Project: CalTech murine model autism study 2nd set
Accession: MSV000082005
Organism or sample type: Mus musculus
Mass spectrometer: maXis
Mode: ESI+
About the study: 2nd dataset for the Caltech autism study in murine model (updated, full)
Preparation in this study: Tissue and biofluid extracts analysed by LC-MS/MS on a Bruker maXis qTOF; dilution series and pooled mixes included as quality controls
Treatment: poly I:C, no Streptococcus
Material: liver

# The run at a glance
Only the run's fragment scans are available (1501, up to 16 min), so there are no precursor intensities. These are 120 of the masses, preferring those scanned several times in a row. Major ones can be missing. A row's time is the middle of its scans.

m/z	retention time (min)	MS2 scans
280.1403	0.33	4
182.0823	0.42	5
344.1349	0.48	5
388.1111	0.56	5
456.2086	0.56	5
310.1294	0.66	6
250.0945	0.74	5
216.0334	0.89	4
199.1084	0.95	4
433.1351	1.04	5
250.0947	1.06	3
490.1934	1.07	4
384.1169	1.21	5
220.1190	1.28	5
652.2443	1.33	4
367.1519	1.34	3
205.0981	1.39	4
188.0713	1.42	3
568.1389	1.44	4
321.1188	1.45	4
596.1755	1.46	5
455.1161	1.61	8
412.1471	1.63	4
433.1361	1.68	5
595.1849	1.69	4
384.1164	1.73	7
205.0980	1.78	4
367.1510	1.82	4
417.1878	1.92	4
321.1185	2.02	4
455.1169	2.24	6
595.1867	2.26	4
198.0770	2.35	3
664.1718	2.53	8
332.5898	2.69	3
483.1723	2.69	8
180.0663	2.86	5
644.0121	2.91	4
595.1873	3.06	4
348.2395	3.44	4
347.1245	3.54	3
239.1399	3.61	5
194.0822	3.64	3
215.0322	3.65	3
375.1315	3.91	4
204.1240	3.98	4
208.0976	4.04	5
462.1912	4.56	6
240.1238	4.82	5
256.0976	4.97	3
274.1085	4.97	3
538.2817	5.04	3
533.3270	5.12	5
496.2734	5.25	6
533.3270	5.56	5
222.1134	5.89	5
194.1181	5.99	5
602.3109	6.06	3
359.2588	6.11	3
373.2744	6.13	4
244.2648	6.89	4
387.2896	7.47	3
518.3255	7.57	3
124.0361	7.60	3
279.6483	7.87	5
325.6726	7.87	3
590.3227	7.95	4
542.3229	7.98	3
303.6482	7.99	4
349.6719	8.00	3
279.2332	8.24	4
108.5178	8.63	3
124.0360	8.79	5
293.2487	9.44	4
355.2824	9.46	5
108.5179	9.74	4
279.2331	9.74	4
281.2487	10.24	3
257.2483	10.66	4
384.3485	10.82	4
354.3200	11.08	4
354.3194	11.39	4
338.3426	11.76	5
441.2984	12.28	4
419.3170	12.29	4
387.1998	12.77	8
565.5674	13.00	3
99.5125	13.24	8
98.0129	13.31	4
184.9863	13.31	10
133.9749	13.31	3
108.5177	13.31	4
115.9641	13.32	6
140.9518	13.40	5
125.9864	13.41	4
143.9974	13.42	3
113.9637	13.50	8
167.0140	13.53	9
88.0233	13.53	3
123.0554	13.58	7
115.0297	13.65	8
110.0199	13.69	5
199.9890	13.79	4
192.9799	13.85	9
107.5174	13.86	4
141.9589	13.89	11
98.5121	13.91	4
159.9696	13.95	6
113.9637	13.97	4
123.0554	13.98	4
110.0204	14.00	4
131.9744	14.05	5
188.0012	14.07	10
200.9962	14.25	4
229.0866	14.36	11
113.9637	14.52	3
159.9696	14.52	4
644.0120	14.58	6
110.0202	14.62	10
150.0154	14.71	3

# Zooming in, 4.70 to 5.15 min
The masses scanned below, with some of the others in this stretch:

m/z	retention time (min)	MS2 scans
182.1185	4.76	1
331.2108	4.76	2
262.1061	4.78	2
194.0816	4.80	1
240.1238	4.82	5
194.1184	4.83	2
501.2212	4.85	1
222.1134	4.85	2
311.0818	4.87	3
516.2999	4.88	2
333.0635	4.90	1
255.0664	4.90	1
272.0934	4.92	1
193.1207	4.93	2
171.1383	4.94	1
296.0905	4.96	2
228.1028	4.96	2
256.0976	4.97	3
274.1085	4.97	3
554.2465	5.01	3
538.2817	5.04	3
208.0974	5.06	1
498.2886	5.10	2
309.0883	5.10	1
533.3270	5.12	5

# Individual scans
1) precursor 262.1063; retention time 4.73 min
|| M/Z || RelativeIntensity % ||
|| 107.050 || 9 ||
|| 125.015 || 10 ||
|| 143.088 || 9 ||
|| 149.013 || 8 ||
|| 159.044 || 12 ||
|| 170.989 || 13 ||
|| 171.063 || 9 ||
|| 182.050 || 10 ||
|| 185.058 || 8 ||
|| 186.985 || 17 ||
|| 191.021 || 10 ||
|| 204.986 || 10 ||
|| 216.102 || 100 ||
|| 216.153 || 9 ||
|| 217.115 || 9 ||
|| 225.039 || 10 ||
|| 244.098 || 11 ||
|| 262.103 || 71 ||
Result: Precursor loses CH2O2 to 216.102. Ranked ion formulas (unconfirmed): C14H16NO4+ 0.85. The first would be C14H15NO4 as [M+H]+. Under C14H16NO4+: peaks explained: 244.098 C14H14NO3+, 216.102 C13H14NO2+, 159.044 C10H7O2+, 107.050 C7H7O+. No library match.

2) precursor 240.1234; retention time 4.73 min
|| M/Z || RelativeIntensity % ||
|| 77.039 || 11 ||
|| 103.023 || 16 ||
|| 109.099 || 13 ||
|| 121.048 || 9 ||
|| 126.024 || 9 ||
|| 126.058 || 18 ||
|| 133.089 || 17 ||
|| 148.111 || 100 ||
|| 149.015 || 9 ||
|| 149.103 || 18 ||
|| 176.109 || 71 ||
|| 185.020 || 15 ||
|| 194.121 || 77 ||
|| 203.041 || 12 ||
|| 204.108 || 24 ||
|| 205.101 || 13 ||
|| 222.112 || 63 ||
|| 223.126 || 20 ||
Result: Likely formula C12H17NO4 ([M+H]+, ion C12H18NO4+).

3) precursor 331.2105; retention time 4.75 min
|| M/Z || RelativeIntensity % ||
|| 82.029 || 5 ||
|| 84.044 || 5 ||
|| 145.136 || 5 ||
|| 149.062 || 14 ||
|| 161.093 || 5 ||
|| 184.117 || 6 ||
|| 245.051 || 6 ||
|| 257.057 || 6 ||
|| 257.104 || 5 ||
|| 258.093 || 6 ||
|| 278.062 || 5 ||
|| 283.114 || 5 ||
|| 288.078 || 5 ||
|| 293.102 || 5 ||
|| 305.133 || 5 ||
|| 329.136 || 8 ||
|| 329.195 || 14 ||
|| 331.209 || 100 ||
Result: Small ions: 84.044 C4H6NO+, 82.029 C4H4NO+. Commonly read as 84.044 (glutamate or glutamine fragment), though other structures fit. Formula: undetermined. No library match.

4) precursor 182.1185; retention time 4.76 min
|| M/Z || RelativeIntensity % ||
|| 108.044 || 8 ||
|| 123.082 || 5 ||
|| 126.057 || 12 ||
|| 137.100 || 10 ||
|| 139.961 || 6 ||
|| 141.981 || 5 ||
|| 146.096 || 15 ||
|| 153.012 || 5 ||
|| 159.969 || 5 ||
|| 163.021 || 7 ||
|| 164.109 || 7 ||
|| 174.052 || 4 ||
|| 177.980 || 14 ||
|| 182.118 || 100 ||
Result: Likely formula C10H15NO2 ([M+H]+, ion C10H16NO2+).

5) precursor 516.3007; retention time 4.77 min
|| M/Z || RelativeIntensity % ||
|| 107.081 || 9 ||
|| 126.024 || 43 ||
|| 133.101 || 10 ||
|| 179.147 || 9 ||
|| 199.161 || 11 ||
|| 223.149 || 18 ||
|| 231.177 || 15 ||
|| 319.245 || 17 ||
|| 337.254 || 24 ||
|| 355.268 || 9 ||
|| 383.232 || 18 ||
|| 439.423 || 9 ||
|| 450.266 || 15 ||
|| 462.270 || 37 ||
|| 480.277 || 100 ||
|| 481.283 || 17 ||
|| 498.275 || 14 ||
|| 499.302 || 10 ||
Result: Ion formula C26H46NO7S+; adduct and structure open. Likely class: Steroids and steroid derivatives.
Annotated peaks:
- 133.101: C10H13+
- 223.149: C17H19+
- 231.177: C13H27OS+
- 355.268: C21H39O2S+ (C5H7NO5 lost)
- 462.270: C26H40NO4S+ (3 H2O lost)
- 480.277: C26H42NO5S+ (2 H2O lost)

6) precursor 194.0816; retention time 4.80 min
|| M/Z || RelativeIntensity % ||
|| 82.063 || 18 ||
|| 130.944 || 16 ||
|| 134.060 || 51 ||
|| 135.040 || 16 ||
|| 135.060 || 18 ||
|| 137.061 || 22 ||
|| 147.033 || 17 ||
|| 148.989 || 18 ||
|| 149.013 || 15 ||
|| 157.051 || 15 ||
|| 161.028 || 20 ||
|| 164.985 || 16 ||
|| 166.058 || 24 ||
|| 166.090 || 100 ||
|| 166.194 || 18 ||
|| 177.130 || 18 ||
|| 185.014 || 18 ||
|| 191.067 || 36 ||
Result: Best ion formula, uncertain: C10H12NO3+.

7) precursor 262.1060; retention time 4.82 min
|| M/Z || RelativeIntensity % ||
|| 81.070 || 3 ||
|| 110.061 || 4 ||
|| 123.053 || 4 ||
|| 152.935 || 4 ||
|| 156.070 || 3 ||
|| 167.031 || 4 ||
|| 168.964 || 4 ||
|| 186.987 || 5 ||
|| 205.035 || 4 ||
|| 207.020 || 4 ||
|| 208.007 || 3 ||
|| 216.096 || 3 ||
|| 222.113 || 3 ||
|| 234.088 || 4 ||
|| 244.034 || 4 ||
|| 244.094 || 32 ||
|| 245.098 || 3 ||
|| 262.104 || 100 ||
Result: Elutes with scan 2, and the two masses fit one molecule, C12H17NO4, as [M+H]+ there and [M+Na]+ here. So this ion is probably C12H17NNaO4+.
Annotated peaks:
- 81.070: C6H9+ (C6H8NNaO4 lost)
- 110.061: C6H8NO+ (C6H9NaO3 lost)
- 167.031: C6H8NaO4+ (C6H9N lost)
- 205.035: C8H8NNaO4+•
- 222.113: C12H16NO3+ (HNaO lost)
- 234.088: C11H15NaO4+•
- 244.094: C12H15NNaO3+ (H2O lost)
- 262.104: C12H17NNaO4+ precursor

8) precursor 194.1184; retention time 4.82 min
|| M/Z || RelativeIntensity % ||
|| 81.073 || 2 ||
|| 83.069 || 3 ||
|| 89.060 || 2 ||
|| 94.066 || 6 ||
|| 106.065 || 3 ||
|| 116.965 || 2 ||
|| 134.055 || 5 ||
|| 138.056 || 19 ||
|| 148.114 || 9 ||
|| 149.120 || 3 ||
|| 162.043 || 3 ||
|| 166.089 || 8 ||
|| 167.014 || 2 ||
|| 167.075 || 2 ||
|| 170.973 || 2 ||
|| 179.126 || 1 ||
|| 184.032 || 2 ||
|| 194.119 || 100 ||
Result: Ion formula C11H16NO2+; adduct and structure open. Possibly formed in the source.
Annotated peaks:
- 94.066: C6H8N+ (C5H8O2 lost)
- 106.065: C7H8N+ (C4H8O2 lost)
- 138.056: C7H8NO2+ (C4H8 lost)
- 148.114: C10H14N+ (CH2O2 lost)
- 149.120: C10H15N+•
- 194.119: C11H16NO2+ precursor

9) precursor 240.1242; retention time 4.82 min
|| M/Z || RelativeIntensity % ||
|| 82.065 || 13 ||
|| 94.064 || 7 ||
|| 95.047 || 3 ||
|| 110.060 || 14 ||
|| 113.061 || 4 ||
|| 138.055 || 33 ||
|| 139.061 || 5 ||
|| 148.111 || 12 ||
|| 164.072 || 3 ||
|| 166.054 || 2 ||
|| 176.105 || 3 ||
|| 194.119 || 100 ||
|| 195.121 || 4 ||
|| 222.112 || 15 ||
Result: Likely formula C12H17NO4 ([M+H]+, ion C12H18NO4+).
Annotated peaks:
- 82.065: C5H8N+ (C7H10O4 lost)
- 94.064: C6H8N+ (C6H10O4 lost)
- 110.060: C6H8NO+ (C6H10O3 lost)
- 113.061: C6H9O2+ (C6H9NO2 lost)
- 138.055: C7H8NO2+ (C5H10O2 lost)
- 148.111: C10H14N+ (C2H4O4 lost)
- 194.119: C11H16NO2+ (CH2O2 lost)
- 222.112: C12H16NO3+ (H2O lost)

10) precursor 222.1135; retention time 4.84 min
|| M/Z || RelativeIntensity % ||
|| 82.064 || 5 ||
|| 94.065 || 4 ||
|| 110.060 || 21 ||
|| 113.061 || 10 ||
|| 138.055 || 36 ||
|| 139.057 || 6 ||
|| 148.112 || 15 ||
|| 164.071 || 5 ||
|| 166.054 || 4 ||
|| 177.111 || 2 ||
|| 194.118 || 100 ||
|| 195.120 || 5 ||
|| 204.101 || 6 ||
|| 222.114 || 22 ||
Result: Appears at about the same time as scan 2, and together they fit one molecule, C12H17NO4, as [M+H]+ there and [M+H-H2O]+ here. So this ion is probably C12H16NO3+.
Annotated peaks:
- 82.064: C5H8N+ (C7H8O3 lost)
- 94.065: C6H8N+ (C6H8O3 lost)
- 110.060: C6H8NO+ (C6H8O2 lost)
- 113.061: C6H9O2+ (C6H7NO lost)
- 138.055: C7H8NO2+ (C5H8O lost)
- 148.112: C10H14N+ (C2H2O3 lost)
- 164.071: C9H10NO2+ (C3H6O lost)
- 194.118: C11H16NO2+ (CO lost)
- 204.101: C12H14NO2+ (H2O lost)
- 222.114: C12H16NO3+ precursor

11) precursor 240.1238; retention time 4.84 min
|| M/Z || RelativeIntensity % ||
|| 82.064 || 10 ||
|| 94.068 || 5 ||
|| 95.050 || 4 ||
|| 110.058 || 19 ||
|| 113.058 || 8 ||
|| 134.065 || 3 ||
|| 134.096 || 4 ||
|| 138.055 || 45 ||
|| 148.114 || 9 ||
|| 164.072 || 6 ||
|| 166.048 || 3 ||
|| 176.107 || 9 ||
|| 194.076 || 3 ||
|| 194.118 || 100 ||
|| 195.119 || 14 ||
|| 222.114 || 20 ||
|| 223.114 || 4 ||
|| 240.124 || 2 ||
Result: Likely formula C12H17NO4 ([M+H]+, ion C12H18NO4+). A better scan would help confirm this.
Annotated peaks:
- 138.055: C7H8NO2+ (C5H10O2 lost)
- 164.072: C9H10NO2+ (C3H8O2 lost)
- 176.107: C11H14NO+ (CH2O2 + H2O lost)
- 194.118: C11H16NO2+ (CH2O2 lost)
- 222.114: C12H16NO3+ (H2O lost)
- 240.124: C12H18NO4+ precursor

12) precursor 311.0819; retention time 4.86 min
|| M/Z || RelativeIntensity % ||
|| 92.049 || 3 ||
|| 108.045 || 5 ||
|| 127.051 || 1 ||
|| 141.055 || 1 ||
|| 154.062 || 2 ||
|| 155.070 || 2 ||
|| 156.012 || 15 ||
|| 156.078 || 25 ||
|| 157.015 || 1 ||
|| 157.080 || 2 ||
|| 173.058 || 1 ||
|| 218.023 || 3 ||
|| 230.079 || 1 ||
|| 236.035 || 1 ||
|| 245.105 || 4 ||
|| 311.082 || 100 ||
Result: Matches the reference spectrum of Sulfadimethoxine. Formula C12H14N4O4S, ion [M+H]+, structure COc1cc(NS(=O)(=O)c2ccc(N)cc2)nc(OC)n1. The isomer Sulfadoxine (COc1ncnc(NS(=O)(=O)c2ccc(N)cc2)c1OC) fits about as well.
Annotated peaks:
- 92.049: C6H6N+
- 108.045: C6H6NO+
- 127.051: C5H7N2O2+ (C7H8N2O2S lost)
- 154.062: C6H8N3O2+ (C6H7NO2S lost)
- 155.070: C8H11O3+ (C4H4N4OS lost)
- 156.012: C6H6NO2S+ (C6H9N3O2 lost)
- 156.078: C6H10N3O2+ (C6H5NO2S lost)
- 218.023: C6H8N3O4S+ (C6H7N lost)
- 245.105: C12H13N4O2+ (H2O2S lost)
- 311.082: C12H15N4O4S+ precursor

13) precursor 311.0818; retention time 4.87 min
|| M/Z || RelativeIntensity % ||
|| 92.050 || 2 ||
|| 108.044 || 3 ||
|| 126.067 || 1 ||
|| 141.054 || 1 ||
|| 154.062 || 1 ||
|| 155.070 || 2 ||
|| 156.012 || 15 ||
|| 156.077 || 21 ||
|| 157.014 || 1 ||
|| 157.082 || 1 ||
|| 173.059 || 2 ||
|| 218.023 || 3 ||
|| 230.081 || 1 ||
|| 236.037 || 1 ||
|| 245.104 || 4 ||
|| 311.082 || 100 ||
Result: [M+H]+ of Sulfadimethoxine (C12H14N4O4S); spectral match. COc1cc(NS(=O)(=O)c2ccc(N)cc2)nc(OC)n1 Alternative with the same formula: Sulfadoxine (COc1ncnc(NS(=O)(=O)c2ccc(N)cc2)c1OC).
Annotated peaks:
- 92.050: C6H6N+
- 108.044: C6H6NO+
- 154.062: C6H8N3O2+ (C6H7NO2S lost)
- 155.070: C8H11O3+ (C4H4N4OS lost)
- 156.012: C6H6NO2S+ (C6H9N3O2 lost)
- 156.077: C6H10N3O2+ (C6H5NO2S lost)
- 218.023: C6H8N3O4S+ (C6H7N lost)
- 236.037: C11H10NO3S+ (CH5N3O lost)
- 245.104: C12H13N4O2+ (H2O2S lost)
- 311.082: C12H15N4O4S+ precursor

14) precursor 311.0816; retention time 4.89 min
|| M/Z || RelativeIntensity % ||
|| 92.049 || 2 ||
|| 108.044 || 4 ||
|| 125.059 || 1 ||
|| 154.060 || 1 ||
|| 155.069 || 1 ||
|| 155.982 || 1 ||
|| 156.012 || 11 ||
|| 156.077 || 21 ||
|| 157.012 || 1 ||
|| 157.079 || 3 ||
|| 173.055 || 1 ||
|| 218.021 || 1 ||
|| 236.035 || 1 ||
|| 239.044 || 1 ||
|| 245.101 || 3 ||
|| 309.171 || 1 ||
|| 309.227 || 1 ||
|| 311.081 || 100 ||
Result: [M+H]+ of C12H14N4O4S: Sulfadimethoxine, COc1cc(NS(=O)(=O)c2ccc(N)cc2)nc(OC)n1, or an isomer much like it. Likely class: Benzene and substituted derivatives.
Annotated peaks:
- 92.049: C6H6N+
- 108.044: C6H6NO+
- 125.059: C7H9O2+ (C5H6N4O2S lost)
- 156.012: C6H6NO2S+ (C6H9N3O2 lost)
- 156.077: C6H10N3O2+ (C6H5NO2S lost)
- 173.055: C6H9N2O4+ (C6H6N2S lost)
- 311.081: C12H15N4O4S+ precursor
Possible structures for C12H14N4O4S [M+H]+ (probability):
- Sulfadimethoxine, COc1cc(NS(=O)(=O)c2ccc(N)cc2)nc(OC)n1: 0.38
- sulphamoprine, COc1cc(OC)nc(NS(=O)(=O)c2ccc(N)cc2)n1: 0.09
- Sulfadoxine, COc1ncnc(NS(=O)(=O)c2ccc(N)cc2)c1OC: 0.05
- other: 0.48

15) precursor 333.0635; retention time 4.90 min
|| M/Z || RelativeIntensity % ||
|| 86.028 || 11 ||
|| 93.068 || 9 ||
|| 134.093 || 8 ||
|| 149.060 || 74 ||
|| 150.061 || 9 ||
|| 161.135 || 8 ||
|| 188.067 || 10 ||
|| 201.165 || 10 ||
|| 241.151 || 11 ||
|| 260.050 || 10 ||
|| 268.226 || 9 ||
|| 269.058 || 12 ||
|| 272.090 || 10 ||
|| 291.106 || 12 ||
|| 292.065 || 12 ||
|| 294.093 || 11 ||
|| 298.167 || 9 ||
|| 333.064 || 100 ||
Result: Elutes with scan 12, and the two masses fit one molecule, C12H14N4O4S, as [M+H]+ there and [M+Na]+ here. So this ion is probably C12H14N4NaO4S+.

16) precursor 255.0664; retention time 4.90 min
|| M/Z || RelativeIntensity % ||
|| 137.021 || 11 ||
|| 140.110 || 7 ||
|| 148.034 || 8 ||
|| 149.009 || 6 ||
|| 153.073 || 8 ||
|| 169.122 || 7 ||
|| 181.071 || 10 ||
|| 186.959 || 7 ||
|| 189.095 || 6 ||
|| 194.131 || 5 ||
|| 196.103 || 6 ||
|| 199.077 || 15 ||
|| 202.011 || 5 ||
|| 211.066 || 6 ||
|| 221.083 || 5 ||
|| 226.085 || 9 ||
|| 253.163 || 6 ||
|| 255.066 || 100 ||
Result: Best ion formula, uncertain: C15H11O4+. A better scan would help confirm this.

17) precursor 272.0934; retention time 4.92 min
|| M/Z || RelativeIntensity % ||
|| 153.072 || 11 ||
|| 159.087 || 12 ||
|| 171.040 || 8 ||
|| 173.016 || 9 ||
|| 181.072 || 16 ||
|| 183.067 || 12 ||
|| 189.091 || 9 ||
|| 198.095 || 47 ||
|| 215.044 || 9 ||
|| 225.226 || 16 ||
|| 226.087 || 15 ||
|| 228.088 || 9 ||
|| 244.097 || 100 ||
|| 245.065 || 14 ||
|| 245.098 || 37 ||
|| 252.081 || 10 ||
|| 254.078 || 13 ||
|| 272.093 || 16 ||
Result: Likely formula C15H13NO4 ([M+H]+, ion C15H14NO4+).

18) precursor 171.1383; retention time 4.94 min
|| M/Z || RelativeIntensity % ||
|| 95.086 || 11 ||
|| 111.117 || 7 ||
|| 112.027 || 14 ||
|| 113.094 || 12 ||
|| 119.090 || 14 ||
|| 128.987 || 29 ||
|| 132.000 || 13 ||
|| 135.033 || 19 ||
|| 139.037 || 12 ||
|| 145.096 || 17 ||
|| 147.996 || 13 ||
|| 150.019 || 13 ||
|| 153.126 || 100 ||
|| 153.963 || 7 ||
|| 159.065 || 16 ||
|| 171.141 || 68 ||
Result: Small ions: 111.117 C8H15+, 95.086 C7H11+. Formula: undetermined. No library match.

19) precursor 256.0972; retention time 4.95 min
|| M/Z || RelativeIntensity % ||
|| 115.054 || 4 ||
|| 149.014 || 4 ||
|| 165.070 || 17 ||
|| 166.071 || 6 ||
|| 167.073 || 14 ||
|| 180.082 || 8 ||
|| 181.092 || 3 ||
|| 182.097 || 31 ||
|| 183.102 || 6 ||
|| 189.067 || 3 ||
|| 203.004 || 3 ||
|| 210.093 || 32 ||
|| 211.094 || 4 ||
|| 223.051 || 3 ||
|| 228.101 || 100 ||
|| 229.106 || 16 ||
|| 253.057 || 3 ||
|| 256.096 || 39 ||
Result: Likely formula C15H13NO3 ([M+H]+, ion C15H14NO3+). A better scan would help confirm this.
Annotated peaks:
- 115.054: C9H7+ (C6H7NO3 lost)
- 165.070: C13H9+ (C2H5NO3 lost)
- 167.073: C12H9N+•
- 180.082: C13H10N+ (C2H4O3 lost)
- 182.097: C13H12N+ (C2H2O3 lost)
- 228.101: C14H14NO2+ (CO lost)
- 256.096: C15H14NO3+ precursor

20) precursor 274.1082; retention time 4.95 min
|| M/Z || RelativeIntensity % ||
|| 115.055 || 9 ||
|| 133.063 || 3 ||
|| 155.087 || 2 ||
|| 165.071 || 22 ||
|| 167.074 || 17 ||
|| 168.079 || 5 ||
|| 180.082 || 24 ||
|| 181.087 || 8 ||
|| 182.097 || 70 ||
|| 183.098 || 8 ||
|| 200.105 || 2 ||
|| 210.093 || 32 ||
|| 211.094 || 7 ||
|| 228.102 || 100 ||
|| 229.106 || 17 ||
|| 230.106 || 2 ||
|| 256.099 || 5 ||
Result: Likely formula C15H15NO4 ([M+H]+, ion C15H16NO4+).
Annotated peaks:
- 115.055: C9H7+ (C6H9NO4 lost)
- 165.071: C13H9+ (C2H7NO4 lost)
- 167.074: C12H9N+•
- 180.082: C13H10N+ (C2H6O4 lost)
- 182.097: C13H12N+ (C2H4O4 lost)
- 210.093: C14H12NO+ (CH2O2 + H2O lost)
- 228.102: C14H14NO2+ (CH2O2 lost)
- 256.099: C15H14NO3+ (H2O lost)

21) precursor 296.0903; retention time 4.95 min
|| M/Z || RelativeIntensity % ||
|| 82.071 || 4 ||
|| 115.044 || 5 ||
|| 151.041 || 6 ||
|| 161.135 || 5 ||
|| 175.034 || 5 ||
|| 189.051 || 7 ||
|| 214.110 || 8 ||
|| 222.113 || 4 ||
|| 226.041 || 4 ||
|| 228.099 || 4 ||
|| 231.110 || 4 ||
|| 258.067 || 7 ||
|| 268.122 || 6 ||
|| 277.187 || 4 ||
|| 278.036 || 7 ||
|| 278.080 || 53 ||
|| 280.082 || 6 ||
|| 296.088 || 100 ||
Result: Elutes with scan 20, and together they fit one molecule, C15H15NO4, as [M+H]+ there and [M+Na]+ here. That would make the ion C15H15NNaO4+.
Annotated peaks:
- 278.080: C15H13NNaO3+ (H2O lost)
- 296.088: C15H15NNaO4+ precursor

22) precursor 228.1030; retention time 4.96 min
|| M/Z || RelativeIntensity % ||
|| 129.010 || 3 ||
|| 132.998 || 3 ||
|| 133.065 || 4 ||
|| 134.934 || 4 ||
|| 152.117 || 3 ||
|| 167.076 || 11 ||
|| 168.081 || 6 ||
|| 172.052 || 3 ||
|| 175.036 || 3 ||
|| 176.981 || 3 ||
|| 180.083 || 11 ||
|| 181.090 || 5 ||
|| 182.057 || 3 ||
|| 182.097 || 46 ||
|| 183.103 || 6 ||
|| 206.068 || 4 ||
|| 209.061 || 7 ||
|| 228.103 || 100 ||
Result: Likely formula C14H13NO2 ([M+H]+, ion C14H14NO2+).
Annotated peaks:
- 133.065: C9H9O+ (C5H5NO lost)
- 168.081: C12H10N+ (C2H4O2 lost)
- 181.090: C13H11N+•
- 182.097: C13H12N+ (CH2O2 lost)
- 228.103: C14H14NO2+ precursor

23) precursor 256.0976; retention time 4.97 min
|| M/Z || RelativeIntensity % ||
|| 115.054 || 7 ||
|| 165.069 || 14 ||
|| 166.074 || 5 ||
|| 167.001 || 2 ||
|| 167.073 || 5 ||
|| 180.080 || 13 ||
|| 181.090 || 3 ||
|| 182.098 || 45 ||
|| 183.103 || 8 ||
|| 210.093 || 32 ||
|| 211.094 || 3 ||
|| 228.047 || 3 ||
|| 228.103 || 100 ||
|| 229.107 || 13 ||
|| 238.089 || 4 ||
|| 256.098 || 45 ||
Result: Elutes with scan 20, and together they fit one molecule, C15H15NO4, as [M+H]+ there and [M+H-H2O]+ here. So this ion is probably C15H14NO3+.
Annotated peaks:
- 115.054: C9H7+ (C6H7NO3 lost)
- 165.069: C13H9+ (C2H5NO3 lost)
- 180.080: C13H10N+ (C2H4O3 lost)
- 182.098: C13H12N+ (C2H2O3 lost)
- 210.093: C14H12NO+ (CH2O2 lost)
- 228.103: C14H14NO2+ (CO lost)
- 256.098: C15H14NO3+ precursor

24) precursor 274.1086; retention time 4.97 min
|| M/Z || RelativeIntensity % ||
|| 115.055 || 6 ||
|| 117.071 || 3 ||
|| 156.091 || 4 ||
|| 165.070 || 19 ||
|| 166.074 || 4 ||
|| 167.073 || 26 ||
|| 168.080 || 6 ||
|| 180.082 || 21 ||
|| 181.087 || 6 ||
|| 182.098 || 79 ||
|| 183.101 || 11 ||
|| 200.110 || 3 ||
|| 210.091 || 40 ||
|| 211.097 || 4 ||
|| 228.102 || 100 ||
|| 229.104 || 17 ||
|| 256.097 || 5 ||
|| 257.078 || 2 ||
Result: Likely formula C15H15NO4 ([M+H]+, ion C15H16NO4+).
Annotated peaks:
- 115.055: C9H7+ (C6H9NO4 lost)
- 165.070: C13H9+ (C2H7NO4 lost)
- 167.073: C12H9N+•
- 168.080: C12H10N+ (C3H6O4 lost)
- 180.082: C13H10N+ (C2H6O4 lost)
- 182.098: C13H12N+ (C2H4O4 lost)
- 210.091: C14H12NO+ (CH2O2 + H2O lost)
- 228.102: C14H14NO2+ (CH2O2 lost)
- 256.097: C15H14NO3+ (H2O lost)

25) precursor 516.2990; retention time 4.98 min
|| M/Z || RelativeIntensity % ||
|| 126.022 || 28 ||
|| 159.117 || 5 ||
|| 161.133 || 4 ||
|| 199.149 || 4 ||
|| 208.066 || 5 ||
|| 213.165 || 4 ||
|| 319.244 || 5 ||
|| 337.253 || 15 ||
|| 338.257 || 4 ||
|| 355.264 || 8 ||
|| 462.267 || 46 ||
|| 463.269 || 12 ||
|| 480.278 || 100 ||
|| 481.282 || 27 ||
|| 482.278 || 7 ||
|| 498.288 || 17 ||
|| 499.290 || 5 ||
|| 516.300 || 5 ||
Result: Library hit: taurohyocholic acid; C26H45NO7S; [M+H]+; CC(CCC(=O)NCCS(=O)(=O)O)C1CCC2C3C(O)C(O)C4CC(O)CCC4(C)C3CCC12C. Ambiguous: Taurocholic acid (CC(CCC(=O)NCCS(=O)(=O)O)C1CCC2C3C(O)CC4CC(O)CCC4(C)C3CC(O)C12C) fits too. Belongs to Steroids and steroid derivatives.
Annotated peaks:
- 126.022: C2H8NO3S+
- 337.253: C24H33O+
- 355.264: C24H35O2+
- 462.267: C26H40NO4S+ (3 H2O lost)
- 480.278: C26H42NO5S+ (2 H2O lost)
- 498.288: C26H44NO6S+ (H2O lost)
- 516.300: C26H46NO7S+ precursor

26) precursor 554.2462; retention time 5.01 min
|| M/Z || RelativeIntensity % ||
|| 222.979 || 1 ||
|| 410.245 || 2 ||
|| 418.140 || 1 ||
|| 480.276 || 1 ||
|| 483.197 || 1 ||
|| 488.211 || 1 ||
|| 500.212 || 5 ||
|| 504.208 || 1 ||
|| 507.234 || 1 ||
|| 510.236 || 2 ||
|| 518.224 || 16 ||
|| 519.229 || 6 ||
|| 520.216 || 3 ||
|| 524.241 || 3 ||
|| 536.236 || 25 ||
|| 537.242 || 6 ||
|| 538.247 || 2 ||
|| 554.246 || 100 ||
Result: Precursor loses H2O to 536.236, 2 H2O to 518.224, 3 H2O to 500.212. Formula: undetermined. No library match.

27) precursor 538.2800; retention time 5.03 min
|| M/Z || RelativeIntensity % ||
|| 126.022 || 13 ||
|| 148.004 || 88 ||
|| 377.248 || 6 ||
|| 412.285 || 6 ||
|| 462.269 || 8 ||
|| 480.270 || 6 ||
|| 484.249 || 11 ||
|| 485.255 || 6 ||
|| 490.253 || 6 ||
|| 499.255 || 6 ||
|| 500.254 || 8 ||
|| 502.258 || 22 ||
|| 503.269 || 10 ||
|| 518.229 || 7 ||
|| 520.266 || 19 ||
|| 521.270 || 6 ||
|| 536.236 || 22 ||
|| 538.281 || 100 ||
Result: Likely formula C26H45NO7S ([M+Na]+, ion C26H45NNaO7S+).
Annotated peaks:
- 126.022: C2H8NO3S+
- 538.281: C26H45NNaO7S+ precursor

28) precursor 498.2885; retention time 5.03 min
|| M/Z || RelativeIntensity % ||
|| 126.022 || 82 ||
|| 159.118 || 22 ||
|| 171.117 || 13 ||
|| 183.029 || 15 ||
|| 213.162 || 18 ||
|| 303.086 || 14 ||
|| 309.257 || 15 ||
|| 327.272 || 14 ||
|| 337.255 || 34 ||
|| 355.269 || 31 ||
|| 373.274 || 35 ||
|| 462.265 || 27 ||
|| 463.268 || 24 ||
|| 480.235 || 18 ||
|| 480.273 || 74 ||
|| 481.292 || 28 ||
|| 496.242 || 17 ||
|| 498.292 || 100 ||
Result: Ion formula C26H44NO6S+; adduct and structure open. Possibly formed in the source.
Annotated peaks:
- 126.022: C2H8NO3S+
- 159.118: C12H15+
- 171.117: C13H15+
- 183.029: C8H7O5+
- 309.257: C23H33+
- 327.272: C20H39OS+ (C6H5NO5 lost)
- 355.269: C21H39O2S+ (C5H5NO4 lost)
- 373.274: C24H37O3+ (C2H7NO3S lost)
- 462.265: C26H40NO4S+ (2 H2O lost)
- 498.292: C26H44NO6S+ precursor

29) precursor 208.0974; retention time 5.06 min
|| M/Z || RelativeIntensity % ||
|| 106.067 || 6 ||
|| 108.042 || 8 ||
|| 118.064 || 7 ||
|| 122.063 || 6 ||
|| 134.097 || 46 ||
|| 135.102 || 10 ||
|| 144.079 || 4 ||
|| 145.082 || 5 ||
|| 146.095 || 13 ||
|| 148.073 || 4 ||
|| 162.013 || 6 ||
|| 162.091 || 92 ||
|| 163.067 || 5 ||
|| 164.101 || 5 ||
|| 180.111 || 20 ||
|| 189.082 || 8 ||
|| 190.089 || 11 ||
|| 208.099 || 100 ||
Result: Likely formula C11H13NO3 ([M+H]+, ion C11H14NO3+). A better scan would help confirm this.
Annotated peaks:
- 118.064: C8H8N+ (C3H6O3 lost)
- 134.097: C9H12N+ (C2H2O3 lost)
- 162.091: C10H12NO+ (CH2O2 lost)
- 208.099: C11H14NO3+ precursor

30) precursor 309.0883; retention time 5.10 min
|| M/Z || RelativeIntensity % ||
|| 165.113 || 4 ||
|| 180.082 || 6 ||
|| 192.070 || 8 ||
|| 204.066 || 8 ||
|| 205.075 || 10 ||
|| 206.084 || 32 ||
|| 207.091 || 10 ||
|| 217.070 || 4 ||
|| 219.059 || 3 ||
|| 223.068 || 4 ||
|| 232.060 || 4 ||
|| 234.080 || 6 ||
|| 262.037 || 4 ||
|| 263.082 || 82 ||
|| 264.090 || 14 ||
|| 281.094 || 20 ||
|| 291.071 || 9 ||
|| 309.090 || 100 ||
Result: Tentatively Flazin, O=C(O)c1cc2c([nH]c3ccccc32)c(-c2ccc(CO)o2)n1 or a related isomer (C17H12N2O4, [M+H]+). Likely class: Harmala alkaloids.
Annotated peaks:
- 180.082: C13H10N+ (C4H3NO4 lost)
- 204.066: C11H10NO3+ (C6H3NO lost)
- 205.075: C14H9N2+ (C3H4O4 lost)
- 206.084: C14H10N2+•
- 207.091: C14H11N2+ (C3H2O4 lost)
- 232.060: C12H10NO4+ (C5H3N lost)
- 263.082: C16H11N2O2+ (CH2O2 lost)
- 264.090: C16H12N2O2+•
- 281.094: C16H13N2O3+ (CO lost)
- 309.090: C17H13N2O4+ precursor
Possible structures for C17H12N2O4 [M+H]+ (probability):
- Flazin, O=C(O)c1cc2c([nH]c3ccccc32)c(-c2ccc(CO)o2)n1: 0.48
- other: 0.52

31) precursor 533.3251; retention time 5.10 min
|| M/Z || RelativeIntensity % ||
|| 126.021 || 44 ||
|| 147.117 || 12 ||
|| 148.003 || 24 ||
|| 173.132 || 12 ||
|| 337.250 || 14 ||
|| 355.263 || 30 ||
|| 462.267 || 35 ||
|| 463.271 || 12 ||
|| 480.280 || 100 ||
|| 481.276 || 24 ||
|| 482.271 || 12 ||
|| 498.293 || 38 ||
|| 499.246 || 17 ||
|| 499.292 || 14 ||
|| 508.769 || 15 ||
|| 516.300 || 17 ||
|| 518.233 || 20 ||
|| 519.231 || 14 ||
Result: Elutes with scan 27, and together they fit one molecule, C26H45NO7S, as [M+Na]+ there and [M+NH4]+ here. Tentatively taurohyocholic acid, CC(CCC(=O)NCCS(=O)(=O)O)C1CCC2C3C(O)C(O)C4CC(O)CCC4(C)C3CCC12C or a related isomer (C26H45NO7S, [M+NH4]+). Likely class: Steroids and steroid derivatives.
Annotated peaks:
- 147.117: C11H15+
- 173.132: C13H17+
- 355.263: C24H35O2+
- 462.267: C26H40NO4S+
- 480.280: C26H42NO5S+ (2 H2O + NH3 lost)
- 481.276: C25H41N2O5S+
- 482.271: C26H42O6S+•
- 498.293: C26H44NO6S+ (H2O + NH3 lost)
- 516.300: C26H46NO7S+ (NH3 lost)
Possible structures for C26H45NO7S [M+NH4]+ (probability):
- taurohyocholic acid, CC(CCC(=O)NCCS(=O)(=O)O)C1CCC2C3C(O)C(O)C4CC(O)CCC4(C)C3CCC12C: 0.12
- other: 0.88

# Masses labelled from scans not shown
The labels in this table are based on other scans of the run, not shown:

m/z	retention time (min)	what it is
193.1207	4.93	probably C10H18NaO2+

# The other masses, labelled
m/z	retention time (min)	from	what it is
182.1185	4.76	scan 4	probably C10H15NO2 [M+H]+
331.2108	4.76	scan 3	not assigned
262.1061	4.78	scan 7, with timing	probably [M+Na]+ of the molecule that gives 240.1238 (C12H17NO4)
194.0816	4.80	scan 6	tentatively C10H12NO3+
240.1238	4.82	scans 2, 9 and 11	probably C12H17NO4 [M+H]+
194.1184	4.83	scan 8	C11H16NO2+
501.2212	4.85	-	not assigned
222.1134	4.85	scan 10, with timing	probably [M+H-H2O]+ of the molecule that gives 240.1238 (C12H17NO4)
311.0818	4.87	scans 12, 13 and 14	putatively Sulfadimethoxine or an isomer, C12H14N4O4S [M+H]+, often an added standard
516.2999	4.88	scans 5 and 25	putatively taurohyocholic acid or an isomer, C26H45NO7S [M+H]+
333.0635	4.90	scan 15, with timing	probably [M+Na]+ of the molecule that gives 311.0818 (putatively Sulfadimethoxine or an isomer), often an added standard
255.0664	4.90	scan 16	tentatively C15H11O4+
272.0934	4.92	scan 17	probably C15H13NO4 [M+H]+
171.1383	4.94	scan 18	not assigned
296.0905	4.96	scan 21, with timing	probably [M+Na]+ of the molecule that gives 274.1085 (C15H15NO4)
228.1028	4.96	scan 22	probably C14H13NO2 [M+H]+
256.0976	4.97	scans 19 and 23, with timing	probably [M+H-H2O]+ of the molecule that gives 274.1085 (C15H15NO4)
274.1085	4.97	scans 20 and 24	probably C15H15NO4 [M+H]+
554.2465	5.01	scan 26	not assigned
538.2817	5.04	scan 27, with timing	probably [M+Na]+ of the molecule that gives 533.3270 (tentatively taurohyocholic acid or an isomer)
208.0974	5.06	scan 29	probably C11H13NO3 [M+H]+
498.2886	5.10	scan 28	C26H44NO6S+
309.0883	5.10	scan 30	tentatively Flazin or an isomer, C17H12N2O4 [M+H]+
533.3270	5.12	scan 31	tentatively taurohyocholic acid or an isomer, C26H45NO7S [M+NH4]+

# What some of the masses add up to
- At 4.82 min, 3 masses probably come from one molecule, C12H17NO4: 240.1238 [M+H]+, 262.1061 [M+Na]+ and 222.1134 [M+H-H2O]+.
- At 4.87 min, 2 masses probably come from one molecule, putatively Sulfadimethoxine or an isomer (C12H14N4O4S), often an added standard: 311.0818 [M+H]+ and 333.0635 [M+Na]+.
- At 4.97 min, 3 masses probably come from one molecule, C15H15NO4: 274.1085 [M+H]+, 296.0905 [M+Na]+ and 256.0976 [M+H-H2O]+.
- At 5.12 min, 2 masses probably come from one molecule, tentatively taurohyocholic acid or an isomer (C26H45NO7S): 533.3270 [M+NH4]+ and 538.2817 [M+Na]+.